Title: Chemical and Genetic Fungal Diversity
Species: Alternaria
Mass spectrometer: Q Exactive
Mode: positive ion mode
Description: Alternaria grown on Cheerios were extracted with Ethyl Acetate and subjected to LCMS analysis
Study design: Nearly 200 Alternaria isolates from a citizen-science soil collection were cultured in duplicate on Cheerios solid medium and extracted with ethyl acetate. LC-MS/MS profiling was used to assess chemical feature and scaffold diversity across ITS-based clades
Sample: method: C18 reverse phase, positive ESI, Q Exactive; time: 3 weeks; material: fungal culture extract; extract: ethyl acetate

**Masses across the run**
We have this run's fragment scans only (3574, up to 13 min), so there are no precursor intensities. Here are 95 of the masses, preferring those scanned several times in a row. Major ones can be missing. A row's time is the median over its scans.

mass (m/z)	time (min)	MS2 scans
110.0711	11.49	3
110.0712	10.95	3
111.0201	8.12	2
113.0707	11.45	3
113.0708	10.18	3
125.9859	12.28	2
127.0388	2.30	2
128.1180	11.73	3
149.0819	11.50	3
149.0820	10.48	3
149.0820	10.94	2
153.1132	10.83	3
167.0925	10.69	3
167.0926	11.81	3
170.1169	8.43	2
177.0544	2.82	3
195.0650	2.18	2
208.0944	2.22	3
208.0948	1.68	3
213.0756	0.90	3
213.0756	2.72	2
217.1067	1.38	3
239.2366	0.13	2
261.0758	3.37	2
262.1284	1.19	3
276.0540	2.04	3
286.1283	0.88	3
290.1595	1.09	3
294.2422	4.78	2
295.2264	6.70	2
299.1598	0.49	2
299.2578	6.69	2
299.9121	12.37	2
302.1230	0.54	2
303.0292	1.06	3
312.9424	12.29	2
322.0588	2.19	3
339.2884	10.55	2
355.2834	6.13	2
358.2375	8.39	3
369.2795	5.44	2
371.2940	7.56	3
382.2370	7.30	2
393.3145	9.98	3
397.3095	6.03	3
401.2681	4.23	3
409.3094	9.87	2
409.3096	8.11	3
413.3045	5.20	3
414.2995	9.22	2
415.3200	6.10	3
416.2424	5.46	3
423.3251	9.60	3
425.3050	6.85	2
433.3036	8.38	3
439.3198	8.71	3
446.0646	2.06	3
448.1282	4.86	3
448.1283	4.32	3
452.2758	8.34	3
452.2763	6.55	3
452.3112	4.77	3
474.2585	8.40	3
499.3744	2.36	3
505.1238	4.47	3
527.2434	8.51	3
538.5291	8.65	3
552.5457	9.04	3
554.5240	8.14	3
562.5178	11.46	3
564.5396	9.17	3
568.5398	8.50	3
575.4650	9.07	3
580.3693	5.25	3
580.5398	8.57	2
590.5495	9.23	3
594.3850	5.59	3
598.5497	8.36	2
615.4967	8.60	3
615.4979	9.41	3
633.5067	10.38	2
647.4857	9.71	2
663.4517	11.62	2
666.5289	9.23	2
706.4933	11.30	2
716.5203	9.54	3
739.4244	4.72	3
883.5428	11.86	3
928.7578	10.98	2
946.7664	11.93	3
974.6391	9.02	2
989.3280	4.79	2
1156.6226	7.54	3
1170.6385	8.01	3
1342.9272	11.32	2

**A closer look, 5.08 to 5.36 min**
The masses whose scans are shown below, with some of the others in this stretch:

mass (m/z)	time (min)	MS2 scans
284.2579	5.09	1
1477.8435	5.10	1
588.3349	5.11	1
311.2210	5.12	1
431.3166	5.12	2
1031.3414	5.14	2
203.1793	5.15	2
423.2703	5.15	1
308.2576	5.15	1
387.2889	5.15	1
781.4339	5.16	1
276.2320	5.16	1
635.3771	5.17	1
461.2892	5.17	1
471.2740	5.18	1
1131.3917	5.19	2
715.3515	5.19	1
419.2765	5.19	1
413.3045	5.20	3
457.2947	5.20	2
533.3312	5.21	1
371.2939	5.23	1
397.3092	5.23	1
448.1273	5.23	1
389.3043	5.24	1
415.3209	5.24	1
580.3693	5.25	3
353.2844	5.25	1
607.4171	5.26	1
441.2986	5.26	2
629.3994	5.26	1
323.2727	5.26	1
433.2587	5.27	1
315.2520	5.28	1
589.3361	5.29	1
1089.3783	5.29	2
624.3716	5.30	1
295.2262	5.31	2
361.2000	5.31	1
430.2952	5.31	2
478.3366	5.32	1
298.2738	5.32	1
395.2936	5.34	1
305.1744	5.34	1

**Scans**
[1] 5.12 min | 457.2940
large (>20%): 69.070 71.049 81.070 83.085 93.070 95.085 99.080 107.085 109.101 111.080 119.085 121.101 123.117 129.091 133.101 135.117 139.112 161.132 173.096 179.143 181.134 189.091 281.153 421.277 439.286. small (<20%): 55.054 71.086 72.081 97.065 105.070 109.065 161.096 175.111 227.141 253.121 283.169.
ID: Ion formula C28H41O5+; adduct and structure open.
Peak formulas, by exact mass:
- 283.169 C19H23O2+
- 281.153 C19H21O2+
- 253.121 C17H17O2+
- 189.091 C12H13O2+
- 179.143 C12H19O+
- 175.111 C12H15O+
- 173.096 C12H13O+
- 161.132 C12H17+
- 161.096 C11H13O+
- 139.112 C9H15O+
- 135.117 C10H15+
- 133.101 C10H13+
- 129.091 C7H13O2+
- 123.117 C9H15+
- 119.085 C9H11+
- 111.080 C7H11O+
- 109.101 C8H13+
- 109.065 C7H9O+
- 107.085 C8H11+
- 105.070 C8H9+
- 99.080 C6H11O+
- 97.065 C6H9O+
- 95.085 C7H11+
- 93.070 C7H9+
- 83.085 C6H11+
- 81.070 C6H9+
- 71.086 C5H11+
- 71.049 C4H7O+
- 69.070 C5H9+
- 55.054 C4H7+

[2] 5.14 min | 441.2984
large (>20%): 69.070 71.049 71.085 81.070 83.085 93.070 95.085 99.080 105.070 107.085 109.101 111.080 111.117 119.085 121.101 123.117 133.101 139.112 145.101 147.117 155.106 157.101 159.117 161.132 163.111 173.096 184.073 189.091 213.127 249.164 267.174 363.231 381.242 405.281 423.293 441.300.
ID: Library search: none. Formula: undetermined. By mass alone: 163.111 C11H15O+, 161.132 C12H17+, 159.117 C12H15+, 157.101 C12H13+, 155.106 C9H15O2+, 147.117 C11H15+, 145.101 C11H13+, 139.112 C9H15O+, 133.101 C10H13+, 123.117 C9H15+, 119.085 C9H11+, 111.117 C8H15+, 111.080 C7H11O+, 109.101 C8H13+, 107.085 C8H11+, 105.070 C8H9+, 99.080 C6H11O+, 95.085 C7H11+, 93.070 C7H9+, 83.085 C6H11+, 81.070 C6H9+, 71.085 C5H11+, 71.049 C4H7O+, 69.070 C5H9+.

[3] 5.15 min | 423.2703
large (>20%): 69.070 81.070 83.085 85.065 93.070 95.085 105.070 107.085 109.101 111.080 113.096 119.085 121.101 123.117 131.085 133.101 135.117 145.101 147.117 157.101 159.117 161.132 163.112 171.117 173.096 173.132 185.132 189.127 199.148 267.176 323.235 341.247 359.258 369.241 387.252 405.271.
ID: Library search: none. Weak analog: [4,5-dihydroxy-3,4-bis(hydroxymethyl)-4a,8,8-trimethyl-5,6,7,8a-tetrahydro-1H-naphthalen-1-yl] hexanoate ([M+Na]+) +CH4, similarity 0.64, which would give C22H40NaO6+. Formula: undetermined. By mass alone: 173.132 C13H17+, 171.117 C13H15+, 163.112 C11H15O+, 161.132 C12H17+, 159.117 C12H15+, 157.101 C12H13+, 147.117 C11H15+, 145.101 C11H13+, 135.117 C10H15+, 133.101 C10H13+, 131.085 C10H11+, 123.117 C9H15+, 119.085 C9H11+, 113.096 C7H13O+, 111.080 C7H11O+, 109.101 C8H13+, 107.085 C8H11+, 105.070 C8H9+, 95.085 C7H11+, 93.070 C7H9+, 85.065 C5H9O+, 83.085 C6H11+, 81.070 C6H9+, 69.070 C5H9+.

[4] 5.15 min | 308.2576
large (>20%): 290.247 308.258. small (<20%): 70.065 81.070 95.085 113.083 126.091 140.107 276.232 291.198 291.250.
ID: Ion C19H34NO2+, likely [M+H]+ of C19H33NO2; structure open.
Chance of each structure for C19H33NO2 [M+H]+:
- Pumiliotoxin A, CCC(O)C(C)=CCC(C)C=C1CN2CCCC2C(C)(O)C1: 0.12
- CCC=C(C)C(O)CC(C)C=C1CN2CCCC2C(C)(O)C1: 0.04
- not listed: 0.84
Peak formulas, by exact mass:
- 308.258 C19H34NO2+ precursor
- 290.247 C19H32NO+ loss of H2O
- 276.232 C18H30NO+ loss of CH4O

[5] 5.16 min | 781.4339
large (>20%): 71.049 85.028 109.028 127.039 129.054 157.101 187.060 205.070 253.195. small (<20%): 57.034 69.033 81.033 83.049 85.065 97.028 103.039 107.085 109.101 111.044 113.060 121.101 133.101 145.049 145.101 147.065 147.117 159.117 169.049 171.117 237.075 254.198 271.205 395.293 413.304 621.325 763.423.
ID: Ion C41H65O14+, likely [M+H]+ of C41H64O14; structure open.
Peak formulas, by exact mass:
- 763.423 C41H63O13+ loss of H2O
- 621.325 C33H49O11+
- 413.304 C27H41O3+
- 395.293 C27H39O2+
- 271.205 C19H27O+
- 253.195 C19H25+
- 237.075 C12H13O5+
- 205.070 C8H13O6+
- 187.060 C8H11O5+
- 171.117 C13H15+
- 169.049 C8H9O4+
- 159.117 C12H15+
- 157.101 C12H13+
- 147.117 C11H15+
- 147.065 C6H11O4+
- 145.101 C11H13+
- 145.049 C6H9O4+
- 133.101 C10H13+
- 129.054 C6H9O3+
- 127.039 C6H7O3+
- 113.060 C6H9O2+
- 111.044 C6H7O2+
- 109.101 C8H13+
- 109.028 C6H5O2+
- 107.085 C8H11+
- 103.039 C4H7O3+
- 97.028 C5H5O2+
- 85.065 C5H9O+
- 85.028 C4H5O2+
- 83.049 C5H7O+
- 81.033 C5H5O+
- 71.049 C4H7O+
- 69.033 C4H5O+
- 57.034 C3H5O+

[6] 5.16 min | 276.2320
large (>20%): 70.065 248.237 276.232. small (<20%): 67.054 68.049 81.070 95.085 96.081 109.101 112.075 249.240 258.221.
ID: Ion formula C18H30NO+; adduct and structure open.
Peak formulas, by exact mass:
- 276.232 C18H30NO+ precursor
- 248.237 C17H30N+ loss of CO
- 112.075 C6H10NO+
- 95.085 C7H11+
- 81.070 C6H9+
- 70.065 C4H8N+
- 68.049 C4H6N+
- 67.054 C5H7+

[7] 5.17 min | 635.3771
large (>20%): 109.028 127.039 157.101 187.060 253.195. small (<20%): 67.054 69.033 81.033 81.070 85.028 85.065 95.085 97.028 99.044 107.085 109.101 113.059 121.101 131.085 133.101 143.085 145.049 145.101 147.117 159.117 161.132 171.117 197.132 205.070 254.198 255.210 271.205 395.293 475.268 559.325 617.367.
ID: Ion C35H55O10+, likely [M+H]+ of C35H54O10; structure open. Class: Steroids and steroid derivatives.
Peak formulas, by exact mass:
- 617.367 C35H53O9+ loss of H2O
- 559.325 C32H47O8+ loss of C3H8O2
- 475.268 C27H39O7+
- 395.293 C27H39O2+
- 271.205 C19H27O+
- 255.210 C19H27+
- 253.195 C19H25+
- 205.070 C8H13O6+
- 197.132 C15H17+
- 187.060 C8H11O5+
- 171.117 C13H15+
- 161.132 C12H17+
- 159.117 C12H15+
- 157.101 C12H13+
- 147.117 C11H15+
- 145.101 C11H13+
- 145.049 C6H9O4+
- 143.085 C11H11+
- 133.101 C10H13+
- 131.085 C10H11+
- 127.039 C6H7O3+
- 113.059 C6H9O2+
- 109.101 C8H13+
- 109.028 C6H5O2+
- 107.085 C8H11+
- 99.044 C5H7O2+
- 97.028 C5H5O2+
- 95.085 C7H11+
- 85.065 C5H9O+
- 85.028 C4H5O2+
- 81.070 C6H9+
- 81.033 C5H5O+
- 69.033 C4H5O+
- 67.054 C5H7+

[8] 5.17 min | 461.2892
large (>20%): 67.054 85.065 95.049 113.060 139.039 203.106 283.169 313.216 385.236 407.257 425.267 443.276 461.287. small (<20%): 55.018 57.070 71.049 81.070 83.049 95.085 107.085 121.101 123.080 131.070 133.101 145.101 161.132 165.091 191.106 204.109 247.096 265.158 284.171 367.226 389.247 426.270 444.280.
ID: Ion C27H41O6+, likely [M+H]+ of C27H40O6; structure open.
Peak formulas, by exact mass:
- 461.287 C27H41O6+ precursor
- 425.267 C27H37O4+ loss of 2 H2O
- 407.257 C27H35O3+ loss of 3 H2O
- 389.247 C27H33O2+
- 385.236 C24H33O4+ loss of C3H8O2
- 367.226 C24H31O3+
- 313.216 C21H29O2+
- 283.169 C19H23O2+
- 247.096 C14H15O4+
- 203.106 C13H15O2+
- 191.106 C12H15O2+
- 165.091 C10H13O2+
- 161.132 C12H17+
- 145.101 C11H13+
- 139.039 C7H7O3+
- 133.101 C10H13+
- 131.070 C6H11O3+
- 123.080 C8H11O+
- 113.060 C6H9O2+
- 107.085 C8H11+
- 95.085 C7H11+
- 95.049 C6H7O+
- 85.065 C5H9O+
- 83.049 C5H7O+
- 81.070 C6H9+
- 71.049 C4H7O+
- 67.054 C5H7+
- 57.070 C4H9+
- 55.018 C3H3O+

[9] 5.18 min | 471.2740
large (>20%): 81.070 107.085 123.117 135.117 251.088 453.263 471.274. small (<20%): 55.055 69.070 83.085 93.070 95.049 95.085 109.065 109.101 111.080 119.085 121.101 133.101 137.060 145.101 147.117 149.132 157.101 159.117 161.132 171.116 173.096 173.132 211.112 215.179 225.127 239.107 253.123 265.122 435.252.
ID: Tentative composition C28H39O6+.
Peak formulas, by exact mass:
- 471.274 C28H39O6+ precursor
- 453.263 C28H37O5+ loss of H2O
- 435.252 C28H35O4+ loss of 2 H2O
- 265.122 C18H17O2+
- 253.123 C17H17O2+
- 239.107 C16H15O2+
- 225.127 C16H17O+
- 215.179 C16H23+
- 211.112 C15H15O+
- 173.132 C13H17+
- 173.096 C12H13O+
- 171.116 C13H15+
- 161.132 C12H17+
- 159.117 C12H15+
- 157.101 C12H13+
- 149.132 C11H17+
- 147.117 C11H15+
- 145.101 C11H13+
- 137.060 C8H9O2+
- 135.117 C10H15+
- 133.101 C10H13+
- 123.117 C9H15+
- 119.085 C9H11+
- 111.080 C7H11O+
- 109.101 C8H13+
- 109.065 C7H9O+
- 107.085 C8H11+
- 95.085 C7H11+
- 95.049 C6H7O+
- 93.070 C7H9+
- 83.085 C6H11+
- 81.070 C6H9+
- 69.070 C5H9+
- 55.055 C4H7+

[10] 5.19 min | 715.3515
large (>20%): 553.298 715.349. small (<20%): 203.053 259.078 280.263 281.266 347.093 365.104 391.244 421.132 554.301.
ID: Ion C33H56NaO15+, likely [M+Na]+ of C33H56O15; structure open.
Peak formulas, by exact mass:
- 715.349 C33H56NaO15+ precursor
- 553.298 C27H46NaO10+
- 391.244 C21H36NaO5+
- 365.104 C12H22NaO11+
- 259.078 C9H16NaO7+
- 203.053 C6H12NaO6+

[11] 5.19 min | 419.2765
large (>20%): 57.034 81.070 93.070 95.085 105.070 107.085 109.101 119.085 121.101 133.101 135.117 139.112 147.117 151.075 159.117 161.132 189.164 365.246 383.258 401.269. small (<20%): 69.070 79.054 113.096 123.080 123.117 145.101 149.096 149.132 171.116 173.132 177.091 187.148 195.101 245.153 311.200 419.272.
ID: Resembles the [M+H-H2O]+ spectrum of Deoxycholic acid (CC(CCC(=O)O)C1CCC2C3CCC4CC(O)CCC4(C)C3CC(O)C12C, m/z 375.2894); the precursor differs by +CO2. Ion formula C25H39O5+. Treat the relationship as a lead only.
Peak formulas, by exact mass:
- 401.269 C25H37O4+ loss of H2O
- 383.258 C25H35O3+ loss of 2 H2O
- 365.246 C25H33O2+ loss of 3 H2O
- 245.153 C16H21O2+
- 189.164 C14H21+
- 187.148 C14H19+
- 177.091 C11H13O2+
- 173.132 C13H17+
- 171.116 C13H15+
- 161.132 C12H17+
- 159.117 C12H15+
- 151.075 C9H11O2+
- 149.132 C11H17+
- 147.117 C11H15+
- 145.101 C11H13+
- 135.117 C10H15+
- 133.101 C10H13+
- 123.117 C9H15+
- 119.085 C9H11+
- 109.101 C8H13+
- 107.085 C8H11+
- 105.070 C8H9+
- 95.085 C7H11+
- 93.070 C7H9+
- 81.070 C6H9+
- 79.054 C6H7+
- 69.070 C5H9+

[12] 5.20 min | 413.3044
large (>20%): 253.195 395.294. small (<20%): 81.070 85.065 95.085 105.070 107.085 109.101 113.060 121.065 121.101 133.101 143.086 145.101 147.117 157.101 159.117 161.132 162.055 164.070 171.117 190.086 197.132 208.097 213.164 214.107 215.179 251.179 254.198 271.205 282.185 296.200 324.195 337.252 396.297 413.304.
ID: Ion formula C27H41O3+; adduct and structure open.
Peak formulas, by exact mass:
- 413.304 C27H41O3+ precursor
- 395.294 C27H39O2+ loss of H2O
- 337.252 C24H33O+ loss of C3H8O2
- 271.205 C19H27O+
- 253.195 C19H25+
- 251.179 C19H23+
- 215.179 C16H23+
- 213.164 C16H21+
- 171.117 C13H15+
- 161.132 C12H17+
- 159.117 C12H15+
- 157.101 C12H13+
- 147.117 C11H15+
- 145.101 C11H13+
- 143.086 C11H11+
- 133.101 C10H13+
- 113.060 C6H9O2+
- 109.101 C8H13+
- 107.085 C8H11+
- 105.070 C8H9+
- 85.065 C5H9O+
- 81.070 C6H9+

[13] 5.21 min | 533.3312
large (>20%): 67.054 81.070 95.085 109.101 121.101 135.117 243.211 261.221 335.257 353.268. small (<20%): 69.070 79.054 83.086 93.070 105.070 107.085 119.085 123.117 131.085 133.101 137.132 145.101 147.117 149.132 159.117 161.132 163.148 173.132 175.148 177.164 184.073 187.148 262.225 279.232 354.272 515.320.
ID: Ion C27H49O10+, likely [M+H]+ of C27H48O10; structure open. Class: Fatty Acyls.
Peak formulas, by exact mass:
- 515.320 C27H47O9+ loss of H2O
- 353.268 C21H37O4+
- 335.257 C21H35O3+
- 279.232 C18H31O2+
- 261.221 C18H29O+
- 243.211 C18H27+
- 187.148 C14H19+
- 177.164 C13H21+
- 175.148 C13H19+
- 173.132 C13H17+
- 163.148 C12H19+
- 161.132 C12H17+
- 159.117 C12H15+
- 149.132 C11H17+
- 147.117 C11H15+
- 145.101 C11H13+
- 137.132 C10H17+
- 135.117 C10H15+
- 133.101 C10H13+
- 131.085 C10H11+
- 123.117 C9H15+
- 119.085 C9H11+
- 109.101 C8H13+
- 107.085 C8H11+
- 105.070 C8H9+
- 95.085 C7H11+
- 93.070 C7H9+
- 83.086 C6H11+
- 81.070 C6H9+
- 79.054 C6H7+
- 69.070 C5H9+
- 67.054 C5H7+

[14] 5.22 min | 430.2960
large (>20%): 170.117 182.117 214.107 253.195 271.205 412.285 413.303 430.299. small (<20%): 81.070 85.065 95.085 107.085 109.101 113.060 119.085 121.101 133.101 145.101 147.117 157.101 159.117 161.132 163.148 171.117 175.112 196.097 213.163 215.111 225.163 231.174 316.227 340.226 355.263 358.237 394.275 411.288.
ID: Tentatively CCC(C)c1c(O)c(C(=O)C2C3C(C)CC(C)CC3C=CC2C2(C)OC2C)c(O)n1C (C26H39NO4, [M+H]+).
Chance of each structure for C26H39NO4 [M+H]+:
- CCC(C)c1c(O)c(C(=O)C2C3C(C)CC(C)CC3C=CC2C2(C)OC2C)c(O)n1C: 0.55
- C=C(C(C)O)C1C=CC2CC(C)CC(C)C2C1C(O)=C1C(=O)C(C(C)CC)N(C)C1=O: 0.06
- CC1=CC2CC(C)CC(C)C2C(C(=O)C2=C(O)C(C(C)C)N(C)C2=O)C1C1(C)OC1C: 0.05
- CC(C)CC1C(=O)C(=C(O)C2C3C(C)CC(C)CC3C=CC2C2(C)OC2C)C(=O)N1C: 0.03
- not listed: 0.31
Peak formulas, by exact mass:
- 430.299 C26H40NO4+ precursor
- 412.285 C26H38NO3+ loss of H2O
- 394.275 C26H36NO2+ loss of 2 H2O
- 358.237 C22H32NO3+ loss of C4H8O
- 355.263 C24H35O2+ loss of C2H5NO2
- 340.226 C22H30NO2+ loss of C4H10O2
- 316.227 C20H30NO2+
- 271.205 C19H27O+
- 253.195 C19H25+
- 231.174 C16H23O+
- 225.163 C17H21+
- 214.107 C10H16NO4+
- 213.163 C16H21+
- 196.097 C10H14NO3+
- 182.117 C10H16NO2+
- 175.112 C12H15O+
- 171.117 C13H15+
- 170.117 C9H16NO2+
- 163.148 C12H19+
- 161.132 C12H17+
- 159.117 C12H15+
- 157.101 C12H13+
- 147.117 C11H15+
- 145.101 C11H13+
- 133.101 C10H13+
- 119.085 C9H11+
- 113.060 C6H9O2+
- 109.101 C8H13+
- 107.085 C8H11+
- 95.085 C7H11+
- 85.065 C5H9O+
- 81.070 C6H9+

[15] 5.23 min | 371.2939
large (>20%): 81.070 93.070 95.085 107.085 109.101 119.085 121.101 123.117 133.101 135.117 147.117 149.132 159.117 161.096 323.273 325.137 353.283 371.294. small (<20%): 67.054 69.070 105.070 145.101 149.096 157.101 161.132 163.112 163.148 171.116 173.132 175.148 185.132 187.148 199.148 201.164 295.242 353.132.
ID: Ion formula C25H39O2+; adduct and structure open.
Peak formulas, by exact mass:
- 371.294 C25H39O2+ precursor
- 353.283 C25H37O+ loss of H2O
- 323.273 C24H35+ loss of CH4O2
- 295.242 C22H31+ loss of C3H8O2
- 201.164 C15H21+
- 199.148 C15H19+
- 187.148 C14H19+
- 185.132 C14H17+
- 175.148 C13H19+
- 173.132 C13H17+
- 171.116 C13H15+
- 163.148 C12H19+
- 163.112 C11H15O+
- 161.132 C12H17+
- 161.096 C11H13O+
- 159.117 C12H15+
- 157.101 C12H13+
- 149.132 C11H17+
- 149.096 C10H13O+
- 147.117 C11H15+
- 145.101 C11H13+
- 135.117 C10H15+
- 133.101 C10H13+
- 123.117 C9H15+
- 119.085 C9H11+
- 109.101 C8H13+
- 107.085 C8H11+
- 105.070 C8H9+
- 95.085 C7H11+
- 93.070 C7H9+
- 81.070 C6H9+
- 69.070 C5H9+
- 67.054 C5H7+

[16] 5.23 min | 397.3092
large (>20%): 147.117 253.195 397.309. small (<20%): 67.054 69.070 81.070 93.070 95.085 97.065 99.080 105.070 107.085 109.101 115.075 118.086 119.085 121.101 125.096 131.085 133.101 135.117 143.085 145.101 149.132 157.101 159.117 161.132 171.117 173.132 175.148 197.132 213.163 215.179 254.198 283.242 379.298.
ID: Ion formula C27H41O2+; adduct and structure open.
Peak formulas, by exact mass:
- 397.309 C27H41O2+ precursor
- 379.298 C27H39O+ loss of H2O
- 283.242 C21H31+
- 253.195 C19H25+
- 215.179 C16H23+
- 213.163 C16H21+
- 173.132 C13H17+
- 171.117 C13H15+
- 161.132 C12H17+
- 159.117 C12H15+
- 157.101 C12H13+
- 149.132 C11H17+
- 147.117 C11H15+
- 145.101 C11H13+
- 143.085 C11H11+
- 135.117 C10H15+
- 133.101 C10H13+
- 131.085 C10H11+
- 109.101 C8H13+
- 107.085 C8H11+
- 105.070 C8H9+
- 99.080 C6H11O+
- 97.065 C6H9O+
- 95.085 C7H11+
- 93.070 C7H9+
- 81.070 C6H9+
- 69.070 C5H9+

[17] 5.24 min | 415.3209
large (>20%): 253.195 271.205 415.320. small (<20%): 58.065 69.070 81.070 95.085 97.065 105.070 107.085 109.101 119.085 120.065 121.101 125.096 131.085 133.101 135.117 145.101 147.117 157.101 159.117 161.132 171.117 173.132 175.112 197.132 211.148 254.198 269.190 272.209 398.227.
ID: [M+H]+ of diosgenin (C27H42O3); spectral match. C12=CCC3C(CCC4(C)C3CC3OC5(CCC(C)CO5)C(C)C34)C1(C)CCC(O)C2.
Peak formulas, by exact mass:
- 415.320 C27H43O3+ precursor
- 271.205 C19H27O+
- 253.195 C19H25+
- 211.148 C16H19+
- 197.132 C15H17+
- 175.112 C12H15O+
- 173.132 C13H17+
- 171.117 C13H15+
- 161.132 C12H17+
- 159.117 C12H15+
- 157.101 C12H13+
- 147.117 C11H15+
- 145.101 C11H13+
- 135.117 C10H15+
- 133.101 C10H13+
- 131.085 C10H11+
- 119.085 C9H11+
- 109.101 C8H13+
- 107.085 C8H11+
- 105.070 C8H9+
- 95.085 C7H11+
- 81.070 C6H9+

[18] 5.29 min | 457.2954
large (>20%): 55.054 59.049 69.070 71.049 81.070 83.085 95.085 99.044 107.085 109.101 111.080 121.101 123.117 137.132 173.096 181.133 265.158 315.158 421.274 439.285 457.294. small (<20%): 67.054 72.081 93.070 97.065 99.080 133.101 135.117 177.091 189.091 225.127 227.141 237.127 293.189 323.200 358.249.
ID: Tentative composition C28H41O5+.
Peak formulas, by exact mass:
- 457.294 C28H41O5+ precursor
- 439.285 C28H39O4+ loss of H2O
- 421.274 C28H37O3+ loss of 2 H2O
- 358.249 C23H34O3+•
- 323.200 C22H27O2+
- 315.158 C19H23O4+
- 293.189 C21H25O+
- 265.158 C19H21O+
- 237.127 C17H17O+
- 225.127 C16H17O+
- 189.091 C12H13O2+
- 177.091 C11H13O2+
- 173.096 C12H13O+
- 137.132 C10H17+
- 135.117 C10H15+
- 133.101 C10H13+
- 123.117 C9H15+
- 111.080 C7H11O+
- 109.101 C8H13+
- 107.085 C8H11+
- 99.080 C6H11O+
- 99.044 C5H7O2+
- 97.065 C6H9O+
- 95.085 C7H11+
- 93.070 C7H9+
- 83.085 C6H11+
- 81.070 C6H9+
- 71.049 C4H7O+
- 69.070 C5H9+
- 67.054 C5H7+
- 59.049 C3H7O+
- 55.054 C4H7+

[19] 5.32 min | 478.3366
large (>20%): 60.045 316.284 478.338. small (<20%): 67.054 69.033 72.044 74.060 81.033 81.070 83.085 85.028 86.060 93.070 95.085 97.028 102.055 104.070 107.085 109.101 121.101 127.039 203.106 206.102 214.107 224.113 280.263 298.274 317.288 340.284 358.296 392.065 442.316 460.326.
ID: Ion formula C24H48NO8+; adduct and structure open.
Peak formulas, by exact mass:
- 478.338 C24H48NO8+ precursor
- 460.326 C24H46NO7+ loss of H2O
- 358.296 C20H40NO4+
- 316.284 C18H38NO3+
- 298.274 C18H36NO2+
- 280.263 C18H34NO+
- 224.113 C8H18NO6+
- 206.102 C8H16NO5+
- 203.106 C13H15O2+
- 109.101 C8H13+
- 104.070 C4H10NO2+
- 102.055 C4H8NO2+
- 97.028 C5H5O2+
- 95.085 C7H11+
- 85.028 C4H5O2+
- 81.070 C6H9+
- 74.060 C3H8NO+
- 67.054 C5H7+
- 60.045 C2H6NO+

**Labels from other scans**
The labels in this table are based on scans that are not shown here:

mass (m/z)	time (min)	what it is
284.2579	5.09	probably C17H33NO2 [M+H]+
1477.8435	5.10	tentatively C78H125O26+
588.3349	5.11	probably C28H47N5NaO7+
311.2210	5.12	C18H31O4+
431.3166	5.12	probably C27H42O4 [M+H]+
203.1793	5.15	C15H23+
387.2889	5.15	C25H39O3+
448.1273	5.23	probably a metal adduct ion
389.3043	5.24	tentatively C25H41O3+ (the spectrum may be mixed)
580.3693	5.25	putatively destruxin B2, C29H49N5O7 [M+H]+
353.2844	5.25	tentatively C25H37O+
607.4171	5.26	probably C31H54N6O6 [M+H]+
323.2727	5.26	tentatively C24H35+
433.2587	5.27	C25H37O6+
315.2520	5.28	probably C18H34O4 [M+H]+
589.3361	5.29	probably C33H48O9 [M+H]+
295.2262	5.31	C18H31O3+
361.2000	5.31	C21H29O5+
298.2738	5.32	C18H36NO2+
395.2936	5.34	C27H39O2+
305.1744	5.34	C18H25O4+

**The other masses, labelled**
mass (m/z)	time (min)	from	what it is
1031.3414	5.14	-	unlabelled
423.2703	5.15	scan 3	unlabelled
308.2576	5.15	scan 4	probably C19H33NO2 [M+H]+
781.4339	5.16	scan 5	probably C41H64O14 [M+H]+
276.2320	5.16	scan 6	C18H30NO+
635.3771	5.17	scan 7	probably C35H54O10 [M+H]+
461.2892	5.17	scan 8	probably C27H40O6 [M+H]+
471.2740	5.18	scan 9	tentatively C28H39O6+
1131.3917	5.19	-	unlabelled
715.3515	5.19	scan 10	probably C33H56O15 [M+Na]+
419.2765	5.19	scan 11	C25H39O5+
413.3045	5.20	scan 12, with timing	probably [M+H-H2O]+ of the molecule that gives 431.3166 (C27H42O4)
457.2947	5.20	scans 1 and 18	C28H41O5+
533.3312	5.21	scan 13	probably C27H48O10 [M+H]+
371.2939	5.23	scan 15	C25H39O2+
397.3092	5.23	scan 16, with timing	probably [M+H-H2O]+ of the molecule that gives 415.3209 (putatively diosgenin)
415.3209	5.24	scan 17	putatively diosgenin, C27H42O3 [M+H]+
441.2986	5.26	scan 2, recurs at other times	unlabelled (perhaps background, or a peak's tail)
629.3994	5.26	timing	probably [M+Na]+ of the molecule that gives 607.4171 (C31H54N6O6)
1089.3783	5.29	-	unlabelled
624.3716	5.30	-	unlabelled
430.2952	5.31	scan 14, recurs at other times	tentatively CCC(C)c1c(O)c(C(=O)C2C3C(C)CC(C)CC3C=CC2C2(C)OC2C)c(O)n1C, C26H39NO4 [M+H]+ (perhaps background, or a peak's tail)
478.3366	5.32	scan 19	C24H48NO8+

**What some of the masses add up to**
- At 5.12 min, 2 masses probably come from one molecule, C27H42O4: 431.3166 [M+H]+ and 413.3045 [M+H-H2O]+.
- At 5.24 min, 2 masses probably come from one molecule, putatively diosgenin (C27H42O3): 415.3209 [M+H]+ and 397.3092 [M+H-H2O]+.
- At 5.26 min, 2 masses probably come from one molecule, C31H54N6O6: 607.4171 [M+H]+ and 629.3994 [M+Na]+.